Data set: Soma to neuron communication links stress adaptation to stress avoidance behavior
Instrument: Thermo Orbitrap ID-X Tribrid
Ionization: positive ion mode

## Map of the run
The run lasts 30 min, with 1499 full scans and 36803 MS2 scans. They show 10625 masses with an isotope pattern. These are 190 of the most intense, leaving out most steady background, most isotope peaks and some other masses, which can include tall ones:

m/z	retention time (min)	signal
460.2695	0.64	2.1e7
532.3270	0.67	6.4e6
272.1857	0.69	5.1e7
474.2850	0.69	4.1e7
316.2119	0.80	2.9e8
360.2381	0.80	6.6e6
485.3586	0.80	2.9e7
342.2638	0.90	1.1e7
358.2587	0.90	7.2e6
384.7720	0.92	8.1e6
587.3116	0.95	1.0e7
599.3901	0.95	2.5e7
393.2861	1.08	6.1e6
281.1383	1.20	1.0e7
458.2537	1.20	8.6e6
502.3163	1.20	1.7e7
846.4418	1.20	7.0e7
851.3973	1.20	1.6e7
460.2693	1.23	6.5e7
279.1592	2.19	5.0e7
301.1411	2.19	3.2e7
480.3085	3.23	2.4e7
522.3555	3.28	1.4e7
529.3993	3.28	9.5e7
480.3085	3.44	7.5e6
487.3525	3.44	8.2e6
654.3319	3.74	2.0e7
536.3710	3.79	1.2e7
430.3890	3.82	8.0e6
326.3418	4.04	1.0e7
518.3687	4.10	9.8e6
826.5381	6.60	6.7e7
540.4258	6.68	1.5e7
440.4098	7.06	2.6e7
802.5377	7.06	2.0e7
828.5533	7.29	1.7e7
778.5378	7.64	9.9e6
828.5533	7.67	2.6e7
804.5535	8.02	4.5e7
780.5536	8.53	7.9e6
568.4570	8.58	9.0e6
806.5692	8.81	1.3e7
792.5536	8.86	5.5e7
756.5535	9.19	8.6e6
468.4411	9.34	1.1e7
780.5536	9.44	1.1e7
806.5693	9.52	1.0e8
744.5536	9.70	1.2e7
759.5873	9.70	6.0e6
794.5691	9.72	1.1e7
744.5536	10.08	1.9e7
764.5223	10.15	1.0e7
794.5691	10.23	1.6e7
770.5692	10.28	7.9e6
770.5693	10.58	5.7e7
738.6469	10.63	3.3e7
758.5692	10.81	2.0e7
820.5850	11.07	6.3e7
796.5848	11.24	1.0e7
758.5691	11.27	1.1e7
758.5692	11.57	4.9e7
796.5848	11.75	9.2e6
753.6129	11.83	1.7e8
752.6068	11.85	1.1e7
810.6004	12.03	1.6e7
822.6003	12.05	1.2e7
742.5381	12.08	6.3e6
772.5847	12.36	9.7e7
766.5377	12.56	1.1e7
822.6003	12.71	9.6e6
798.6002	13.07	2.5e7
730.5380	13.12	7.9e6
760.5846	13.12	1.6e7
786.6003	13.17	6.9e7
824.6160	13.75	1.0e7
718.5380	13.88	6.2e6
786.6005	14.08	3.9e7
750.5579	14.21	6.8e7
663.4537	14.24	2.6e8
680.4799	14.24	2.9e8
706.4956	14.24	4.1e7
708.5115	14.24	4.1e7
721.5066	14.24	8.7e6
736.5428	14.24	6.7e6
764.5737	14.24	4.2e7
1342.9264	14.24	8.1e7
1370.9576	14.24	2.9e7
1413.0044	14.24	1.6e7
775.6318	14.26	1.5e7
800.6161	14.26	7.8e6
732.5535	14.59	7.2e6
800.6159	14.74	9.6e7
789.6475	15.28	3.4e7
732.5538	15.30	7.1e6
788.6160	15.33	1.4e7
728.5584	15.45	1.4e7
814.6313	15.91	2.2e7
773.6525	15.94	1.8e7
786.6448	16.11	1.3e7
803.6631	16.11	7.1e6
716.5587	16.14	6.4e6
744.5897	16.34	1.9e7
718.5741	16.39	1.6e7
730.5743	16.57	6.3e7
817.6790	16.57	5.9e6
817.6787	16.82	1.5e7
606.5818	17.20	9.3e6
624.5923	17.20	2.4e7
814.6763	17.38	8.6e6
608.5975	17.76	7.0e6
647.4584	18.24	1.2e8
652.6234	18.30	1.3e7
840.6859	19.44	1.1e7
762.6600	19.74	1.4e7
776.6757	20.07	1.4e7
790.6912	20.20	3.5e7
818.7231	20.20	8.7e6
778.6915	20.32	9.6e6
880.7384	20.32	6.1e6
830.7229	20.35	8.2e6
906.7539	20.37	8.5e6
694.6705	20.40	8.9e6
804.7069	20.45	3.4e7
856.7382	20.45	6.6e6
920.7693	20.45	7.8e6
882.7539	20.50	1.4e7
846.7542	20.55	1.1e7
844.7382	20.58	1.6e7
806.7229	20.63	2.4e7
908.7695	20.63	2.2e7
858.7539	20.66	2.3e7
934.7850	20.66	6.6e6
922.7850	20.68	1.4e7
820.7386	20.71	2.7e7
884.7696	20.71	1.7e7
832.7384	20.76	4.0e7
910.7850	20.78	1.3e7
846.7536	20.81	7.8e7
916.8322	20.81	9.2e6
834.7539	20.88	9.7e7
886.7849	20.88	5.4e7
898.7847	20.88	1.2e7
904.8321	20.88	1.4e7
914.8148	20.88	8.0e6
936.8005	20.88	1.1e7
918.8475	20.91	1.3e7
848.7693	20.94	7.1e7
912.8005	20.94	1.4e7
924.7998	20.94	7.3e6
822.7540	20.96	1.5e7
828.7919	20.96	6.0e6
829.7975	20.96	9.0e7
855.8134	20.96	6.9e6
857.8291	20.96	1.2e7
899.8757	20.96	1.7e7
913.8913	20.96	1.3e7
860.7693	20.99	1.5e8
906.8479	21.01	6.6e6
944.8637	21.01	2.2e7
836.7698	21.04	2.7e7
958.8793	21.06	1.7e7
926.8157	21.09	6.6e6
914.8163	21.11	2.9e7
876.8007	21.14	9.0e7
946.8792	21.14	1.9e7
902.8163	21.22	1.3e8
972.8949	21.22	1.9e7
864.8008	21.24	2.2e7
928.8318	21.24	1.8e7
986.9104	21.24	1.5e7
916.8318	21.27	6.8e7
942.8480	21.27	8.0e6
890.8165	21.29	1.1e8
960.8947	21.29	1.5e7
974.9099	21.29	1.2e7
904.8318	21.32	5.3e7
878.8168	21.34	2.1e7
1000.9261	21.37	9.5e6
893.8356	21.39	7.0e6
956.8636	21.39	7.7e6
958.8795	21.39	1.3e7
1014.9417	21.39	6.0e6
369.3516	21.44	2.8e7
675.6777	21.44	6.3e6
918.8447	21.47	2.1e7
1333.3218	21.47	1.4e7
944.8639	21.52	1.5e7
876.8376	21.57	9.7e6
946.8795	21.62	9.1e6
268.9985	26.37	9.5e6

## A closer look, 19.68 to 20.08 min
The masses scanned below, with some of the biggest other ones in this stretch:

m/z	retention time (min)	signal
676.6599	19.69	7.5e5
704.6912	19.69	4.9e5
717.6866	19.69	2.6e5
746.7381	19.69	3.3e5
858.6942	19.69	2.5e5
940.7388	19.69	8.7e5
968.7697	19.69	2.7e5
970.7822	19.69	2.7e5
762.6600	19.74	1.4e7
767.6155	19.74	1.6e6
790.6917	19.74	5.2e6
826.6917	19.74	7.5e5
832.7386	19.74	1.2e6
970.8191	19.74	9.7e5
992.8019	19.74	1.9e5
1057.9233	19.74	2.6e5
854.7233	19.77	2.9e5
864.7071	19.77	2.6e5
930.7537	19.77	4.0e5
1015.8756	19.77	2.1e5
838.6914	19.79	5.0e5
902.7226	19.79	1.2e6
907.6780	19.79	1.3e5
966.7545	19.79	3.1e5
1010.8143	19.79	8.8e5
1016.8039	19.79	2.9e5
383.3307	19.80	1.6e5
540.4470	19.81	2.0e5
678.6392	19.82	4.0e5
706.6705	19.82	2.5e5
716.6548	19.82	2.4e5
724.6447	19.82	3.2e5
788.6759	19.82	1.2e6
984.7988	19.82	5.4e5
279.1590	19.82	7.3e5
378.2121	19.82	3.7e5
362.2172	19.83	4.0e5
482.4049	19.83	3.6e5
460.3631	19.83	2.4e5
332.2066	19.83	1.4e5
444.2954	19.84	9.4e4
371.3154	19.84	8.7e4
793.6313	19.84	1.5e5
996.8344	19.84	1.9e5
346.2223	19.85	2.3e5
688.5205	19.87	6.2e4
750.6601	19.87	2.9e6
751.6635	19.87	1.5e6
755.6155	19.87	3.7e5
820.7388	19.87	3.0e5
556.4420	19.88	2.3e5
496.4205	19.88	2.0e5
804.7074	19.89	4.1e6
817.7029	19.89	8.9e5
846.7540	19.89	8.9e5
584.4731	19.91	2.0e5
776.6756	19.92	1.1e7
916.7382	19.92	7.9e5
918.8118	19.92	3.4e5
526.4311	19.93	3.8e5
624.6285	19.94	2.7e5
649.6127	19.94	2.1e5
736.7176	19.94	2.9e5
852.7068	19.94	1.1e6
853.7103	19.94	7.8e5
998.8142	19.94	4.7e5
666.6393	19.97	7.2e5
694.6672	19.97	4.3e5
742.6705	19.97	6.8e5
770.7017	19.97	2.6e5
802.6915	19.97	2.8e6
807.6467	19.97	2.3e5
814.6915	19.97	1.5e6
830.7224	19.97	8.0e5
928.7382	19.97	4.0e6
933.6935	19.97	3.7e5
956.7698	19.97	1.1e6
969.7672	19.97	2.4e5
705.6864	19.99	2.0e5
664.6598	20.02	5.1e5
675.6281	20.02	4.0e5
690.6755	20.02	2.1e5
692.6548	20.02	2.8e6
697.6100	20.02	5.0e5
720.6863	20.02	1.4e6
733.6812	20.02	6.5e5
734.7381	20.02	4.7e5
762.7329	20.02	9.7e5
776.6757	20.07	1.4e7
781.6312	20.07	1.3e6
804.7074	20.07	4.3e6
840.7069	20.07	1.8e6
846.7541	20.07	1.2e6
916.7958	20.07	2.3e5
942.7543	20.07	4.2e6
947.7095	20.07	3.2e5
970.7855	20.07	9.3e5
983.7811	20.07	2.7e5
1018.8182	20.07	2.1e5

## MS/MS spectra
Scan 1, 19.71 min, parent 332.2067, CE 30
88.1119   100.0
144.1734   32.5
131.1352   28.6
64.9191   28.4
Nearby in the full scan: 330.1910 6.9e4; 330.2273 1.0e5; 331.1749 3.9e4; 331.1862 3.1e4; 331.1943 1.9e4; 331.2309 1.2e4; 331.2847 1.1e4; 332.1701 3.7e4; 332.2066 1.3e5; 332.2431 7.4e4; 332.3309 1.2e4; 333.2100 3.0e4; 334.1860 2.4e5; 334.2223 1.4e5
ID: Ion formula probably C16H30NO6+. This scan alone may not settle the call.
Peak assignments:
- 88.1119 C5H14N+

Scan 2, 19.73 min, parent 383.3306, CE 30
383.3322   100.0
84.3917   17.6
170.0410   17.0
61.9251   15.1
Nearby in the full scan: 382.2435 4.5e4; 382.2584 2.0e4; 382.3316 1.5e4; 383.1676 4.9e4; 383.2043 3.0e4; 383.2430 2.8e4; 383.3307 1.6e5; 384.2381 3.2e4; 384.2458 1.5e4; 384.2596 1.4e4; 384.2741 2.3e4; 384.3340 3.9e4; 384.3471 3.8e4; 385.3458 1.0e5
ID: Ion formula probably C27H43O+. This scan alone may not settle the call.

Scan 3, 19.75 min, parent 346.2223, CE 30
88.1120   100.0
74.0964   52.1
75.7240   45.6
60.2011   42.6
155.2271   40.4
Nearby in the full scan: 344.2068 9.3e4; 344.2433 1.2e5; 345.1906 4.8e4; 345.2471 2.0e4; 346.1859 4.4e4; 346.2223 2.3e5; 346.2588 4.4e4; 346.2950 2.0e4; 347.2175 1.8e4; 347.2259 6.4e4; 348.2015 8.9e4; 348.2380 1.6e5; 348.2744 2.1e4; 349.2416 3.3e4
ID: Ion formula probably C17H32NO6+. This scan alone may not settle the call.
Peak assignments:
- 74.0964 C4H12N+
- 88.1120 C5H14N+
Chance of each structure for C17H28O6 [M+NH4]+:
- CCCCCCCCCCC(C(=O)O)C1(C(=O)O)CCC(=O)O1, p=0.21
- not listed, p=0.79

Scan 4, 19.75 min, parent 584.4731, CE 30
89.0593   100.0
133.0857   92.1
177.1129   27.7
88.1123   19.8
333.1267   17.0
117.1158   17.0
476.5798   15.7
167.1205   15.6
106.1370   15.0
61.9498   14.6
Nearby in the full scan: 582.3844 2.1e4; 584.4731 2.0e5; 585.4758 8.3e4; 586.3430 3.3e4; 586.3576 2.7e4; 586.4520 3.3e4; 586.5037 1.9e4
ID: [M+NH4]+ of C30H62O9; a weak lead is CCCCCCCCCCCCCCOCCOCCOCCOCCOCCOCCOCCOCCO or something close to it. This scan alone may not settle the call.
Peak assignments:
- 89.0593 C4H9O2+
- 133.0857 C6H13O3+
Chance of each structure for C30H62O9 [M+NH4]+:
- CCCCCCCCCCCCCCOCCOCCOCCOCCOCCOCCOCCOCCO, p=0.29
- not listed, p=0.71

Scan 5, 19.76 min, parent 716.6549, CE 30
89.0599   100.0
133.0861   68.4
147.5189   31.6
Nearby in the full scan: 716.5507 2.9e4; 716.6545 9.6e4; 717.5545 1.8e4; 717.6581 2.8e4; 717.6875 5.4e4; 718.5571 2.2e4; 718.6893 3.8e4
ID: A weak lead: Cer 44:1;O3, C44H87NO4, [M+Na]+. This ion alone may not settle the call.

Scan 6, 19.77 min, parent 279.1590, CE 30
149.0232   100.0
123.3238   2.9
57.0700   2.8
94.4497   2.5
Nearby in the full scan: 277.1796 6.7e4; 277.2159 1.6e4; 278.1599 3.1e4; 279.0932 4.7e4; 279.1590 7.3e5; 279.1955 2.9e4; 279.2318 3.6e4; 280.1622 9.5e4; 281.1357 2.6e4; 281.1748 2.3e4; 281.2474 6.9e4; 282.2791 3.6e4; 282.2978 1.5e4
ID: Composition C16H23O4+; not identified further. This scan alone may not settle the call.
Peak assignments:
- 149.0232 C8H5O3+
Chance of each structure for C16H22O4 [M+H]+:
- Diisobutyl phthalate, CC(C)COC(=O)c1ccccc1C(=O)OCC(C)C, p=0.23
- Octyl hydrogen phthalate, CCCCCCCCOC(=O)c1ccccc1C(=O)O, p=0.05
- Dibutyl phthalate, CCCCOC(=O)c1ccccc1C(=O)OCCCC, p=0.04
- not listed, p=0.68

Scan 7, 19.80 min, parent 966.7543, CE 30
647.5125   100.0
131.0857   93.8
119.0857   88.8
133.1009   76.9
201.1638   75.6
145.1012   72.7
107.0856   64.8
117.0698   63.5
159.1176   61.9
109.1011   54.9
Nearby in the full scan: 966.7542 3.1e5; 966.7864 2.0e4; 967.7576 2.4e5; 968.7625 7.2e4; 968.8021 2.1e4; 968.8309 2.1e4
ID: Composition C63H100NO6+; not identified further. Likely class: Glycerolipids.
Peak assignments:
- 107.0856 C8H11+
- 109.1011 C8H13+
- 117.0698 C9H9+
- 119.0857 C9H11+
- 131.0857 C10H11+
- 133.1009 C10H13+
- 145.1012 C11H13+
- 159.1176 C12H15+
- 201.1638 C15H21+
- 647.5125 C39H69NO6+•

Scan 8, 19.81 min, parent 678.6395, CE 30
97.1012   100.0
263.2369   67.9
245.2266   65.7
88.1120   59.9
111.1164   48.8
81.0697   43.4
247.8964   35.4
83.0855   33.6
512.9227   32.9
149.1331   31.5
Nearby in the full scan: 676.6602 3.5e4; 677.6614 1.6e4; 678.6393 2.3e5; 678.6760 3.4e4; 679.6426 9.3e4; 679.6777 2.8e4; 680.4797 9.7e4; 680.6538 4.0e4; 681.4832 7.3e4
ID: Ion formula probably C43H84NO4+. This scan alone may not settle the call.
Peak assignments:
- 81.0697 C6H9+
- 83.0855 C6H11+
- 97.1012 C7H13+
- 111.1164 C8H15+
- 149.1331 C11H17+
- 245.2266 C18H29+
- 263.2369 C18H31O+

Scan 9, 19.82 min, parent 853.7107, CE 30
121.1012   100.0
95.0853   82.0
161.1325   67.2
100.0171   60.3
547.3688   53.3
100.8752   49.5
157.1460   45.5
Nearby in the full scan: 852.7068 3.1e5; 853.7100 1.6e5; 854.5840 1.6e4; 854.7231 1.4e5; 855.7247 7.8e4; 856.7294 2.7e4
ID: Ion formula probably C54H94NO6+. The selected precursor is its M+1 isotope peak.

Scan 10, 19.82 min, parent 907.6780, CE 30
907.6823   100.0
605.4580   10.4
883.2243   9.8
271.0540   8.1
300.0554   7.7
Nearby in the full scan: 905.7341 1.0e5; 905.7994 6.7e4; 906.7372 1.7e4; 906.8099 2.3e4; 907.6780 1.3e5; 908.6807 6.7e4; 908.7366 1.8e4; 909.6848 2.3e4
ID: Ion formula probably C58H92NaO6+.

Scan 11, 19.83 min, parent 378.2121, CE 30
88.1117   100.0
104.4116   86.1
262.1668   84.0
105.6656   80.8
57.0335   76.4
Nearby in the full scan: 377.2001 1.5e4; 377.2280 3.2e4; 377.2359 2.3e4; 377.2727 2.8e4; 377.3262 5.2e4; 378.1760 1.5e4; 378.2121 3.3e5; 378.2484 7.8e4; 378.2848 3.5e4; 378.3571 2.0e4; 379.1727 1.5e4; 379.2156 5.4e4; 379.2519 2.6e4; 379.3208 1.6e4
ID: Ion formula probably C17H32NO8+. This scan alone may not settle the call.

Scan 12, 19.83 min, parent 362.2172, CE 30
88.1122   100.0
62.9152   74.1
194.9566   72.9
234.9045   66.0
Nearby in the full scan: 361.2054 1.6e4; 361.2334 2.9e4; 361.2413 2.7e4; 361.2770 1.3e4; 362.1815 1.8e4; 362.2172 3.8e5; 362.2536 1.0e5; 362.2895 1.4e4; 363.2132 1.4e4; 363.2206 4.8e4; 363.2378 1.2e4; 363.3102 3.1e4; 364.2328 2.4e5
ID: Ion formula probably C17H32NO7+. This scan alone may not settle the call. Some main peaks are unassigned, so the spectrum may be mixed.

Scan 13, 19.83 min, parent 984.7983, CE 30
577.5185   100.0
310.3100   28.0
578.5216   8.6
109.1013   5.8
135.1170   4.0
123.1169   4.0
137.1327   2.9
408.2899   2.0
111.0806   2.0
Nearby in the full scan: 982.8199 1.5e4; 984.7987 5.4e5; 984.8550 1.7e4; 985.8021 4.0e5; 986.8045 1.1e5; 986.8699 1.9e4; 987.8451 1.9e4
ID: [M+H]+ of C57H110NO9P; a weak lead is CCCCCCCCC=CCCCCCCCCCCCCCC(=O)OC(COC(=O)CCCCCCCCC)COP(=O)(O)OCCNC(=O)CCCCCCCCCCCCCCCCC or something close to it.
Peak assignments:
- 109.1013 C8H13+
- 310.3100 C20H40NO+
- 577.5185 C37H69O4+

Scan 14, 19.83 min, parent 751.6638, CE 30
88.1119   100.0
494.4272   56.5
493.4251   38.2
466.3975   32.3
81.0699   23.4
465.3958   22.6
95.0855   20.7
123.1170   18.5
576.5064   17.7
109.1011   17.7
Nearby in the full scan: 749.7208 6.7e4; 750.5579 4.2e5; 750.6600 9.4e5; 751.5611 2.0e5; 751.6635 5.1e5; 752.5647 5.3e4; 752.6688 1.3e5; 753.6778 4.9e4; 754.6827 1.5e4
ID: Composition C46H88NO6+; not identified further. The selected precursor is its M+1 isotope peak.

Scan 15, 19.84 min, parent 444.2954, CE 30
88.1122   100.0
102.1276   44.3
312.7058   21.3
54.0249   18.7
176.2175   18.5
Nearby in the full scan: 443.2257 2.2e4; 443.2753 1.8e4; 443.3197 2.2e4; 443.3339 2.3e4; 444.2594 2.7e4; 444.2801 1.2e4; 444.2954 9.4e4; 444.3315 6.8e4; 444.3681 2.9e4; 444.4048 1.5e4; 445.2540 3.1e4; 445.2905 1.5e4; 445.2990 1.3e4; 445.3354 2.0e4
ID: Ranked ion formulas (unconfirmed): C23H42NO7+ 0.58. If C23H42NO7+: assigned ions: 102.1276 C6H16N+, 88.1122 C5H14N+. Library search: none. The spectrum may be mixed.

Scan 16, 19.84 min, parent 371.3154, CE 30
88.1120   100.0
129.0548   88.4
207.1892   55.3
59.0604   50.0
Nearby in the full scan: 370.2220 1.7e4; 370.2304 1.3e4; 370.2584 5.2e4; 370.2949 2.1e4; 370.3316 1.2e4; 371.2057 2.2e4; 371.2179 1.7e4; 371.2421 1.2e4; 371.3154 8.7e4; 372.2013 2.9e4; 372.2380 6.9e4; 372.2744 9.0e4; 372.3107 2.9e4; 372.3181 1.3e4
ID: Ion formula probably C22H43O4+. This scan alone may not settle the call. Some main peaks are unassigned, so the spectrum may be mixed.

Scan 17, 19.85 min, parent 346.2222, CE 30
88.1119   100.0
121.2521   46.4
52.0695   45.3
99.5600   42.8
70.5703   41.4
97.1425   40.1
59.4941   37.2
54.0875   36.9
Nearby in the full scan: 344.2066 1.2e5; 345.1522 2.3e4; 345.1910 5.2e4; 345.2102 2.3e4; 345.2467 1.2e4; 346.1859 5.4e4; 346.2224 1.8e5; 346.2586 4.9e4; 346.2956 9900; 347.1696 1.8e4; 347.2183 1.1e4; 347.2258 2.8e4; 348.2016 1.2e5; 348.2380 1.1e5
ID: Ion formula probably C17H32NO6+. This scan alone may not settle the call. Some main peaks are unassigned, so the spectrum may be mixed.

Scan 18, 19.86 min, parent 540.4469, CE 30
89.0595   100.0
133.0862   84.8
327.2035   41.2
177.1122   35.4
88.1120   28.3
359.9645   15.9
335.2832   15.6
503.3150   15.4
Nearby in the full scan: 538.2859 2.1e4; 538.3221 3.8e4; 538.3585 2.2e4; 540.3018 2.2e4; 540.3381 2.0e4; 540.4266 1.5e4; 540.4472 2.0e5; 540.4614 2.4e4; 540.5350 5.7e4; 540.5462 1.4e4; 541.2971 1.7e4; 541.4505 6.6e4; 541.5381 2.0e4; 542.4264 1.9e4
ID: Composition C28H62NO8+; not identified further.

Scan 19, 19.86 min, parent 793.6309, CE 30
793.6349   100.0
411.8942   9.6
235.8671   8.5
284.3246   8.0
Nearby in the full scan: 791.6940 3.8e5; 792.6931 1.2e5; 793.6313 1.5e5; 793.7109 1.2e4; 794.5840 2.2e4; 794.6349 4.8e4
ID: Composition C49H86NaO6+; not identified further. This ion alone may not settle the call.

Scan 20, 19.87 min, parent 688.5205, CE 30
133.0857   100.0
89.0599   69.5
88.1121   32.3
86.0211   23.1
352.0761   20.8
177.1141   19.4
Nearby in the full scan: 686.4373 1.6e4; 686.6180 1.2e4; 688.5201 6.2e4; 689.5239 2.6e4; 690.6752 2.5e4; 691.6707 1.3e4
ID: Composition C34H74NO12+; not identified further.
Peak assignments:
- 89.0599 C4H9O2+
- 133.0857 C6H13O3+
- 177.1141 C11H15NO+•

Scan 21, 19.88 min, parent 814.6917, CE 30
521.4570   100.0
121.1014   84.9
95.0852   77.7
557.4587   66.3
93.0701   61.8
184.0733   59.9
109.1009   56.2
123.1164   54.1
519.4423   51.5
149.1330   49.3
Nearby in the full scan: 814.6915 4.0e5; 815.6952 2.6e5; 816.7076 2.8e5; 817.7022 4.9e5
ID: [M+NH4]+ of TG 48:5, C51H88O6 (rule-based lipid annotation).
Peak assignments:
- 93.0701 C7H9+
- 95.0852 C7H11+
- 109.1009 C8H13+
- 121.1014 C9H13+
- 123.1164 C9H15+
- 149.1330 C11H17+
- 521.4570 C33H61O4+

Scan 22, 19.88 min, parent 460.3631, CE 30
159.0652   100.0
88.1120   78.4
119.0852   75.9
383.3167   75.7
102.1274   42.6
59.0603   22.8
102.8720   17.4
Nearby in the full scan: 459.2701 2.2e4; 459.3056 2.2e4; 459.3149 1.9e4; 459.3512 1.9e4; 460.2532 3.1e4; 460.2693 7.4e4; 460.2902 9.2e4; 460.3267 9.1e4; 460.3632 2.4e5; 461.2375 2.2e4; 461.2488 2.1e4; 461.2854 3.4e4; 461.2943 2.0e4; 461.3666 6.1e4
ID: Composition C25H50NO6+; not identified further.
Peak assignments:
- 119.0852 C9H11+
- 159.0652 C7H11O4+

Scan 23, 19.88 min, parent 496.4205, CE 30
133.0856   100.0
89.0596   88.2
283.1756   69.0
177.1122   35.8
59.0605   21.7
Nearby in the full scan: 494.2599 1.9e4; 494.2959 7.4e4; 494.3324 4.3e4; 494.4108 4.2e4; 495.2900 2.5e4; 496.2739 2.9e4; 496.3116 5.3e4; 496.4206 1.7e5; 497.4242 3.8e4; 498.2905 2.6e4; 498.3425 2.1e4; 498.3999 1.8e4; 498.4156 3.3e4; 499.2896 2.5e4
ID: C26H58NO7+; most likely C26H54O7 as [M+NH4]+. No structure assigned.
Peak assignments:
- 283.1756 C12H27O7+

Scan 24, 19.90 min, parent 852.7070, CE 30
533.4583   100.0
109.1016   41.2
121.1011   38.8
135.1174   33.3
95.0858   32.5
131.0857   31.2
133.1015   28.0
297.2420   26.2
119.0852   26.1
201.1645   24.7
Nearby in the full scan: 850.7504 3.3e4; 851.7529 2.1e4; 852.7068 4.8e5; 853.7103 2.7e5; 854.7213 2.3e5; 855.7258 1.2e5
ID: Composition C54H94NO6+; not identified further.
Peak assignments:
- 95.0858 C7H11+
- 109.1016 C8H13+
- 119.0852 C9H11+
- 121.1011 C9H13+
- 131.0857 C10H11+
- 133.1015 C10H13+
- 135.1174 C10H15+
- 297.2420 C18H33O3+
- 533.4583 C37H59NO+•

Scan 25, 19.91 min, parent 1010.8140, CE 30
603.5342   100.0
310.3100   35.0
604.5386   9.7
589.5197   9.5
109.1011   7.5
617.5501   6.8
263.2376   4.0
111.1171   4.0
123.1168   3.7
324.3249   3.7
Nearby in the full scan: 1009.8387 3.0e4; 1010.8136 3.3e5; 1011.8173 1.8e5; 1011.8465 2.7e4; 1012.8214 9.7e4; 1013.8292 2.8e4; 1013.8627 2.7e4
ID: C59H113NO9P+; most likely C59H112NO9P as [M+H]+. No structure assigned.
Peak assignments:
- 109.1011 C8H13+
- 310.3100 C20H40NO+
- 589.5197 C38H69O4+
- 603.5342 C39H71O4+
- 617.5501 C40H73O4+
Chance of each structure for C59H112NO9P [M+H]+:
- CCCCCCCCC=CCCCCCCCC(=O)OCC(COP(=O)(O)OCCNC(=O)CCCCCCCCCCCCCCCCC)OC(=O)CCCCCCCC=CCCCCCCCC, p=0.44
- not listed, p=0.56

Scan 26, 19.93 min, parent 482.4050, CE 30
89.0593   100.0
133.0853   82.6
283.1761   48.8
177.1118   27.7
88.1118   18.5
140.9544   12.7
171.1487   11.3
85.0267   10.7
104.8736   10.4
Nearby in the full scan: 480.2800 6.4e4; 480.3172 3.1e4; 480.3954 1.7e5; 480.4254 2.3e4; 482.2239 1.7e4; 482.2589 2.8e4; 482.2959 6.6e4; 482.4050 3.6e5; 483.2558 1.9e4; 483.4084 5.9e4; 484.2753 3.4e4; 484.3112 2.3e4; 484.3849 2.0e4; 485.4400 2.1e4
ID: C25H56NO7+; most likely C25H52O7 as [M+NH4]+. No structure assigned.
Chance of each structure for C25H52O7 [M+NH4]+:
- CCCCCCCCCCCCCOCCOCCOCCOCCOCCOCCO, p=0.28
- CCCCCCCCCCCC(C)OCCOCCOCCOCCOCCOCCO (in silico), p=0.06
- not listed, p=0.66

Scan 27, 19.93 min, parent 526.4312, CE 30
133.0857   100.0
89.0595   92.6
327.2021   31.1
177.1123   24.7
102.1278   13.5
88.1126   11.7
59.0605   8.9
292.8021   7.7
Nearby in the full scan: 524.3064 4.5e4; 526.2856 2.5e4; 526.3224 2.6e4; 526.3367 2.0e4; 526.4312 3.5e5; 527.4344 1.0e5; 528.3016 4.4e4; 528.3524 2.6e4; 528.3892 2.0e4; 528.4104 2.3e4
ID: C27H60NO8+; most likely C27H56O8 as [M+NH4]+. No structure assigned.
Chance of each structure for C27H56O8 [M+NH4]+:
- CCCCCCCCCCCCCOCCOCCOCCOCCOCCOCCOCCO, p=0.19
- CCCCCCCCCCCC(C)OCCOCCOCCOCCOCCOCCOCCO (in silico), p=0.10
- not listed, p=0.71

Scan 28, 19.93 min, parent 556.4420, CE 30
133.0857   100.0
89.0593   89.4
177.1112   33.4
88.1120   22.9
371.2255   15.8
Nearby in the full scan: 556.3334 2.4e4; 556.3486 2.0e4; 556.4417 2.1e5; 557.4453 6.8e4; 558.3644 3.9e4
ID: Composition C28H62NO9+; not identified further.
Peak assignments:
- 89.0593 C4H9O2+
- 133.0857 C6H13O3+
- 177.1112 C8H17O4+

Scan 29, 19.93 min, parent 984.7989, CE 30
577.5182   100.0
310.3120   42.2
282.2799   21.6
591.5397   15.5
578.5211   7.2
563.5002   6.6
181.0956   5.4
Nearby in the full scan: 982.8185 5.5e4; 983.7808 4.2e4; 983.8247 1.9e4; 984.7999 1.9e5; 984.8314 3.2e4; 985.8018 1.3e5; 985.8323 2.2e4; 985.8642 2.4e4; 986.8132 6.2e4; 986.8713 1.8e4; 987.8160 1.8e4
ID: Composition C57H111NO9P+; not identified further.
Peak assignments:
- 577.5182 C37H69O4+

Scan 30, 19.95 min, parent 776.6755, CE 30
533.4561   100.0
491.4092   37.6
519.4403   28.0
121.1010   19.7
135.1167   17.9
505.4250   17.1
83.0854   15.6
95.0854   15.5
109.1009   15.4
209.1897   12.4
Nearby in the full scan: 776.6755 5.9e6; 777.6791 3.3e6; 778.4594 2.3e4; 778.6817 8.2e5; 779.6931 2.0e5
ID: Level 3: TG 45:3 | C48H86O6 | [M+NH4]+.
Peak assignments:
- 83.0854 C6H11+
- 95.0854 C7H11+
- 109.1009 C8H13+
- 121.1010 C9H13+
- 135.1167 C10H15+
- 209.1897 C14H25O+
- 491.4092 C31H55O4+
- 505.4250 C32H57O4+
- 519.4403 C33H59O4+
- 533.4561 C34H61O4+

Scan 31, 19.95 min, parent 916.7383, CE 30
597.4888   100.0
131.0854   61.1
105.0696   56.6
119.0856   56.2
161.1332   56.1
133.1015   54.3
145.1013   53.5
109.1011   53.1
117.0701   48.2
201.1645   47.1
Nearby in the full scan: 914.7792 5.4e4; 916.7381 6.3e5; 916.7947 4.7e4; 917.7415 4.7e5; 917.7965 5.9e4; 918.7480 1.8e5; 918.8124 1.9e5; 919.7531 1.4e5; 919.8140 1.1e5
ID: Composition C59H98NO6+; not identified further. Likely class: Glycerolipids.
Peak assignments:
- 105.0696 C8H9+
- 109.1011 C8H13+
- 117.0701 C9H9+
- 119.0856 C9H11+
- 131.0854 C10H11+
- 133.1015 C10H13+
- 145.1013 C11H13+
- 161.1332 C12H17+
- 597.4888 C42H63NO+•

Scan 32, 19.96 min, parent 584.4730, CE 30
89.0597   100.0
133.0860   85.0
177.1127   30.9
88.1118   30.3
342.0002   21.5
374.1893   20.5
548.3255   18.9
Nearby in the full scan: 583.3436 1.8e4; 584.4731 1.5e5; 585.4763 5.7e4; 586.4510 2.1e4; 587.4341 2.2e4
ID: Composition C30H66NO9+; not identified further. Likely class: Organooxygen compounds.
Peak assignments:
- 89.0597 C4H9O2+
- 133.0860 C6H13O3+
- 177.1127 C8H17O4+

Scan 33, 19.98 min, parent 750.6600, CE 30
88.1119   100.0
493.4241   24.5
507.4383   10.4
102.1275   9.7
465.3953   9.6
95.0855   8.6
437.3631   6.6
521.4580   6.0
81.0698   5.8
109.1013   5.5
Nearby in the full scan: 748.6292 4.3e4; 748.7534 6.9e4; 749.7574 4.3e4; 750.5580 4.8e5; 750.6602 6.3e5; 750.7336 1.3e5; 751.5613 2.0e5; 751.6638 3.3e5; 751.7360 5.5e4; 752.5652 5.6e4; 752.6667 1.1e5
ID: Composition C46H88NO6+; not identified further. Likely class: Glycerolipids.
Peak assignments:
- 81.0698 C6H9+
- 95.0855 C7H11+
- 109.1013 C8H13+
- 437.3631 C27H49O4+
- 493.4241 C31H57O4+

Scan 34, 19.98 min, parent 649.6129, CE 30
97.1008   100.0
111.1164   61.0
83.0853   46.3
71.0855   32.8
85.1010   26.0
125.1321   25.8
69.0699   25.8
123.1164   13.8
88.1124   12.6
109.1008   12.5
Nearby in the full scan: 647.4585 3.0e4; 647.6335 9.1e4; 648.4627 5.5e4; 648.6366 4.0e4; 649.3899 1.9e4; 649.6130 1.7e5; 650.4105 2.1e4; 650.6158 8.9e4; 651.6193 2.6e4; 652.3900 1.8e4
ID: Ion formula probably C42H81O4+.
Peak assignments:
- 69.0699 C5H9+
- 71.0855 C5H11+
- 83.0853 C6H11+
- 85.1010 C6H13+
- 97.1008 C7H13+
- 109.1008 C8H13+
- 111.1164 C8H15+
- 123.1164 C9H15+
- 125.1321 C9H17+

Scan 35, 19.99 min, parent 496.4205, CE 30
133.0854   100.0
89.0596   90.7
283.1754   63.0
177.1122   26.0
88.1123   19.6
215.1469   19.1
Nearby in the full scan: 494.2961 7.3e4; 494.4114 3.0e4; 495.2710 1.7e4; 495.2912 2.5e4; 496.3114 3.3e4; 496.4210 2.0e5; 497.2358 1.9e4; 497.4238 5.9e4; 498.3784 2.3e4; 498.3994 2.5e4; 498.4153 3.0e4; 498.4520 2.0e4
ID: C26H58NO7+; most likely C26H54O7 as [M+NH4]+. No structure assigned.
Peak assignments:
- 283.1754 C12H27O7+

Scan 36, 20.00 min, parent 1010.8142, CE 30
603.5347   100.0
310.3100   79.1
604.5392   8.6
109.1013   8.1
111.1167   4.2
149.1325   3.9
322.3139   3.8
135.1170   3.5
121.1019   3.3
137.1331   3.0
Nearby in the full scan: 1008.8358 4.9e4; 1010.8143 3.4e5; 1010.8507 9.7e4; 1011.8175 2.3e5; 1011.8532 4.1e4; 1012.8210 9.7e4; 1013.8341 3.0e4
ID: C59H113NO9P+; most likely C59H112NO9P as [M+H]+. No structure assigned. Likely class: Glycerophospholipids.
Peak assignments:
- 109.1013 C8H13+
- 111.1167 C8H15+
- 310.3100 C20H40NO+
- 603.5347 C39H71O4+
Chance of each structure for C59H112NO9P [M+H]+:
- CCCCCCCCC=CCCCCCCCC(=O)OCC(COP(=O)(O)OCCNC(=O)CCCCCCCCCCCCCCCCC)OC(=O)CCCCCCCC=CCCCCCCCC, p=0.44
- not listed, p=0.56

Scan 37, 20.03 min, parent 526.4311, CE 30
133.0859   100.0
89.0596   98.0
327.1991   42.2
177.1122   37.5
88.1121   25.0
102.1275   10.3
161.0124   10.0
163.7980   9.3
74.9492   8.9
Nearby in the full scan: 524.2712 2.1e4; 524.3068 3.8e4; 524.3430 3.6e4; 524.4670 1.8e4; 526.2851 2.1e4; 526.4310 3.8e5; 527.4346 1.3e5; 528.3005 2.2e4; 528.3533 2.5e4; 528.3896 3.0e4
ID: Composition C27H60NO8+; not identified further.

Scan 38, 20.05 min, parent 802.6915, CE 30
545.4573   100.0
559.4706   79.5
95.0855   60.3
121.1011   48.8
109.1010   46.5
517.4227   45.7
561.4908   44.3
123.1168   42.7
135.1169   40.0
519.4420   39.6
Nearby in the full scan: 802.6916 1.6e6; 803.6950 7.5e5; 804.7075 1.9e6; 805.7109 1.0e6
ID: [M+NH4]+ of TG 47:4, C50H88O6 (rule-based lipid annotation).
Peak assignments:
- 95.0855 C7H11+
- 109.1010 C8H13+
- 121.1011 C9H13+
- 123.1168 C9H15+
- 135.1169 C10H15+
- 559.4706 C36H63O4+

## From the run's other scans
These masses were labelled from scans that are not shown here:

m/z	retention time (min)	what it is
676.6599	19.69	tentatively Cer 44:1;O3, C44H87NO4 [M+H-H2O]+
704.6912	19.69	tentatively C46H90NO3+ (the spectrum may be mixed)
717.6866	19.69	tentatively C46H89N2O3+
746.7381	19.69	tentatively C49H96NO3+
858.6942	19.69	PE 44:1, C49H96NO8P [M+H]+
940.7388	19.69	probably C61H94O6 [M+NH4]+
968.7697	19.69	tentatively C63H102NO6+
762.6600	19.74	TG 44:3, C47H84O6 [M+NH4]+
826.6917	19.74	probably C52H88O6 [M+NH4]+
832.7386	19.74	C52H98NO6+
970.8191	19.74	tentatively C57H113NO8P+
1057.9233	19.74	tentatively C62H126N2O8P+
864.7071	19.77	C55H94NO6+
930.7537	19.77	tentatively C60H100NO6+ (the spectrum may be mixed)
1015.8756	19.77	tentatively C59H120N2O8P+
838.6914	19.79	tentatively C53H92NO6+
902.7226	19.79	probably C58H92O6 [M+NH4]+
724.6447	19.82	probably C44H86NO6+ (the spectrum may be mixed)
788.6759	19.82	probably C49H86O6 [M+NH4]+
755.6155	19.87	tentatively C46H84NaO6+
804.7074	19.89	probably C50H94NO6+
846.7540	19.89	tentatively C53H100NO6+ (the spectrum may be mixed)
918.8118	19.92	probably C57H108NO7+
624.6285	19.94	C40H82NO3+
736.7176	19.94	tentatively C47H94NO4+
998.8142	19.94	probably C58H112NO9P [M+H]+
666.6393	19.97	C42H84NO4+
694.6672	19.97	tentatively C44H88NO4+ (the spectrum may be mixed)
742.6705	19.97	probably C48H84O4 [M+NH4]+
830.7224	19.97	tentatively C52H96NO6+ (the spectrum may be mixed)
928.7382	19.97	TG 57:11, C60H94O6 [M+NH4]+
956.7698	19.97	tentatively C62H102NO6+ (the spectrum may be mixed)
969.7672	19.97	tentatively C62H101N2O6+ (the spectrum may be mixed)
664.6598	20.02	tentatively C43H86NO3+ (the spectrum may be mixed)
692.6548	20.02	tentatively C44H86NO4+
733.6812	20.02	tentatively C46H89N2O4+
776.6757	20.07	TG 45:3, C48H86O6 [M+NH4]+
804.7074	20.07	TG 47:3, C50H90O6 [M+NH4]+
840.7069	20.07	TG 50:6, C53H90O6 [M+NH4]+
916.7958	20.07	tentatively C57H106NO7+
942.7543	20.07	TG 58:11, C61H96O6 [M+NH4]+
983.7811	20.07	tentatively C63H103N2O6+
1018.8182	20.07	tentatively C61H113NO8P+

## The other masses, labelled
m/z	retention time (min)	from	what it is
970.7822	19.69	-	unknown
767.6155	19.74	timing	probably [M+Na]+ of the molecule that gives 762.6600 (TG 44:3)
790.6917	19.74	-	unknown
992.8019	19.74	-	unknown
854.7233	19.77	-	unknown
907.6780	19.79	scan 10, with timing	probably [M+Na]+ of the molecule that gives 902.7226 (C58H92O6)
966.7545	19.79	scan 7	C63H100NO6+
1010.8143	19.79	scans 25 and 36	probably C59H112NO9P [M+H]+
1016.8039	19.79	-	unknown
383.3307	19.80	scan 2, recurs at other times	tentatively C27H43O+ (perhaps background, or a peak's tail)
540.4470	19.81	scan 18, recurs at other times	C28H62NO8+ (perhaps background, or a peak's tail)
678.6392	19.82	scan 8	tentatively C43H84NO4+
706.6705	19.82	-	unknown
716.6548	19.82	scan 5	tentatively Cer 44:1;O3, C44H87NO4 [M+Na]+
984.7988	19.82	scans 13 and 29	tentatively CCCCCCCCC=CCCCCCCCCCCCCCC(=O)OC(COC(=O)CCCCCCCCC)COP(=O)(O)OCCNC(=O)CCCCCCCCCCCCCCCCC or an isomer, C57H110NO9P [M+H]+
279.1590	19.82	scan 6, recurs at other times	probably C16H23O4+ (perhaps background, or a peak's tail)
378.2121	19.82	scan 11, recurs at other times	tentatively C17H32NO8+ (perhaps background, or a peak's tail)
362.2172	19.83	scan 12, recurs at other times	tentatively C17H32NO7+ (the spectrum may be mixed) (perhaps background, or a peak's tail)
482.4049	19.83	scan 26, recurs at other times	probably C25H52O7 [M+NH4]+ (perhaps background, or a peak's tail)
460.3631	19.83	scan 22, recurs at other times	C25H50NO6+ (perhaps background, or a peak's tail)
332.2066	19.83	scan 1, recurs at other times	tentatively C16H30NO6+ (perhaps background, or a peak's tail)
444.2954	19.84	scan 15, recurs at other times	unknown (perhaps background, or a peak's tail)
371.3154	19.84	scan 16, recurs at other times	tentatively C22H43O4+ (the spectrum may be mixed) (perhaps background, or a peak's tail)
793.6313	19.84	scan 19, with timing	probably [M+Na]+ of the molecule that gives 788.6759 (C49H86O6)
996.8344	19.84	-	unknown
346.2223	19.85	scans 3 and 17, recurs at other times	tentatively C17H32NO6+ (perhaps background, or a peak's tail)
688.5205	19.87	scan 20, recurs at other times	C34H74NO12+ (perhaps background, or a peak's tail)
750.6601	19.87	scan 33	C46H88NO6+
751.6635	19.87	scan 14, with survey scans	probably an isotope peak of 750.6601
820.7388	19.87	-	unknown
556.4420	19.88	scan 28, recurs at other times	C28H62NO9+ (perhaps background, or a peak's tail)
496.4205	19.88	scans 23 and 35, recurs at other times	probably C26H54O7 [M+NH4]+ (perhaps background, or a peak's tail)
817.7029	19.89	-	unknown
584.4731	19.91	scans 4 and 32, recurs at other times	tentatively CCCCCCCCCCCCCCOCCOCCOCCOCCOCCOCCOCCOCCO or an isomer, C30H62O9 [M+NH4]+, usually a lab contaminant (perhaps background, or a peak's tail)
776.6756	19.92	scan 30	TG 45:3, C48H86O6 [M+NH4]+
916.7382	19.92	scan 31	C59H98NO6+
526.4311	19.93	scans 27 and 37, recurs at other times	probably C27H56O8 [M+NH4]+ (perhaps background, or a peak's tail)
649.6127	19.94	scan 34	tentatively C42H81O4+
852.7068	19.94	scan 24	C54H94NO6+
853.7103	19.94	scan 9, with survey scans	probably an isotope peak of 852.7068
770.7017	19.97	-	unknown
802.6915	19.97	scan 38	TG 47:4, C50H88O6 [M+NH4]+
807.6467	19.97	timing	probably [M+Na]+ of the molecule that gives 802.6915 (TG 47:4)
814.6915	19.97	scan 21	TG 48:5, C51H88O6 [M+NH4]+
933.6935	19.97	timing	probably [M+Na]+ of the molecule that gives 928.7382 (TG 57:11)
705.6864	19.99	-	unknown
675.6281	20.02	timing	probably [M+H]+ of the molecule that gives 692.6548 (tentatively C44H82O4)
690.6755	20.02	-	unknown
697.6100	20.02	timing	probably [M+Na]+ of the molecule that gives 692.6548 (tentatively C44H82O4)
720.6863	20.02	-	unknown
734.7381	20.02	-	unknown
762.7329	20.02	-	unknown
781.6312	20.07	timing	probably [M+Na]+ of the molecule that gives 776.6757 (TG 45:3)
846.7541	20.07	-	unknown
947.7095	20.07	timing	probably [M+Na]+ of the molecule that gives 942.7543 (TG 58:11)
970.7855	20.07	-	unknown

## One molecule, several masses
- At 19.74 min, 2 masses probably come from one molecule, TG 44:3 (C47H84O6): 762.6600 [M+NH4]+ and 767.6155 [M+Na]+.
- At 19.79 min, 2 masses probably come from one molecule, C58H92O6: 902.7226 [M+NH4]+ and 907.6780 [M+Na]+.
- At 19.82 min, 2 masses probably come from one molecule, C49H86O6: 788.6759 [M+NH4]+ and 793.6313 [M+Na]+.
- At 19.97 min, 2 masses probably come from one molecule, TG 47:4 (C50H88O6): 802.6915 [M+NH4]+ and 807.6467 [M+Na]+.
- At 19.97 min, 2 masses probably come from one molecule, TG 57:11 (C60H94O6): 928.7382 [M+NH4]+ and 933.6935 [M+Na]+.
- At 20.02 min, 3 masses probably come from one molecule, C44H82O4: 692.6548 [M+NH4]+, 675.6281 [M+H]+ and 697.6100 [M+Na]+.
- At 20.07 min, 2 masses probably come from one molecule, TG 45:3 (C48H86O6): 776.6757 [M+NH4]+ and 781.6312 [M+Na]+.
- At 20.07 min, 2 masses probably come from one molecule, TG 58:11 (C61H96O6): 942.7543 [M+NH4]+ and 947.7095 [M+Na]+.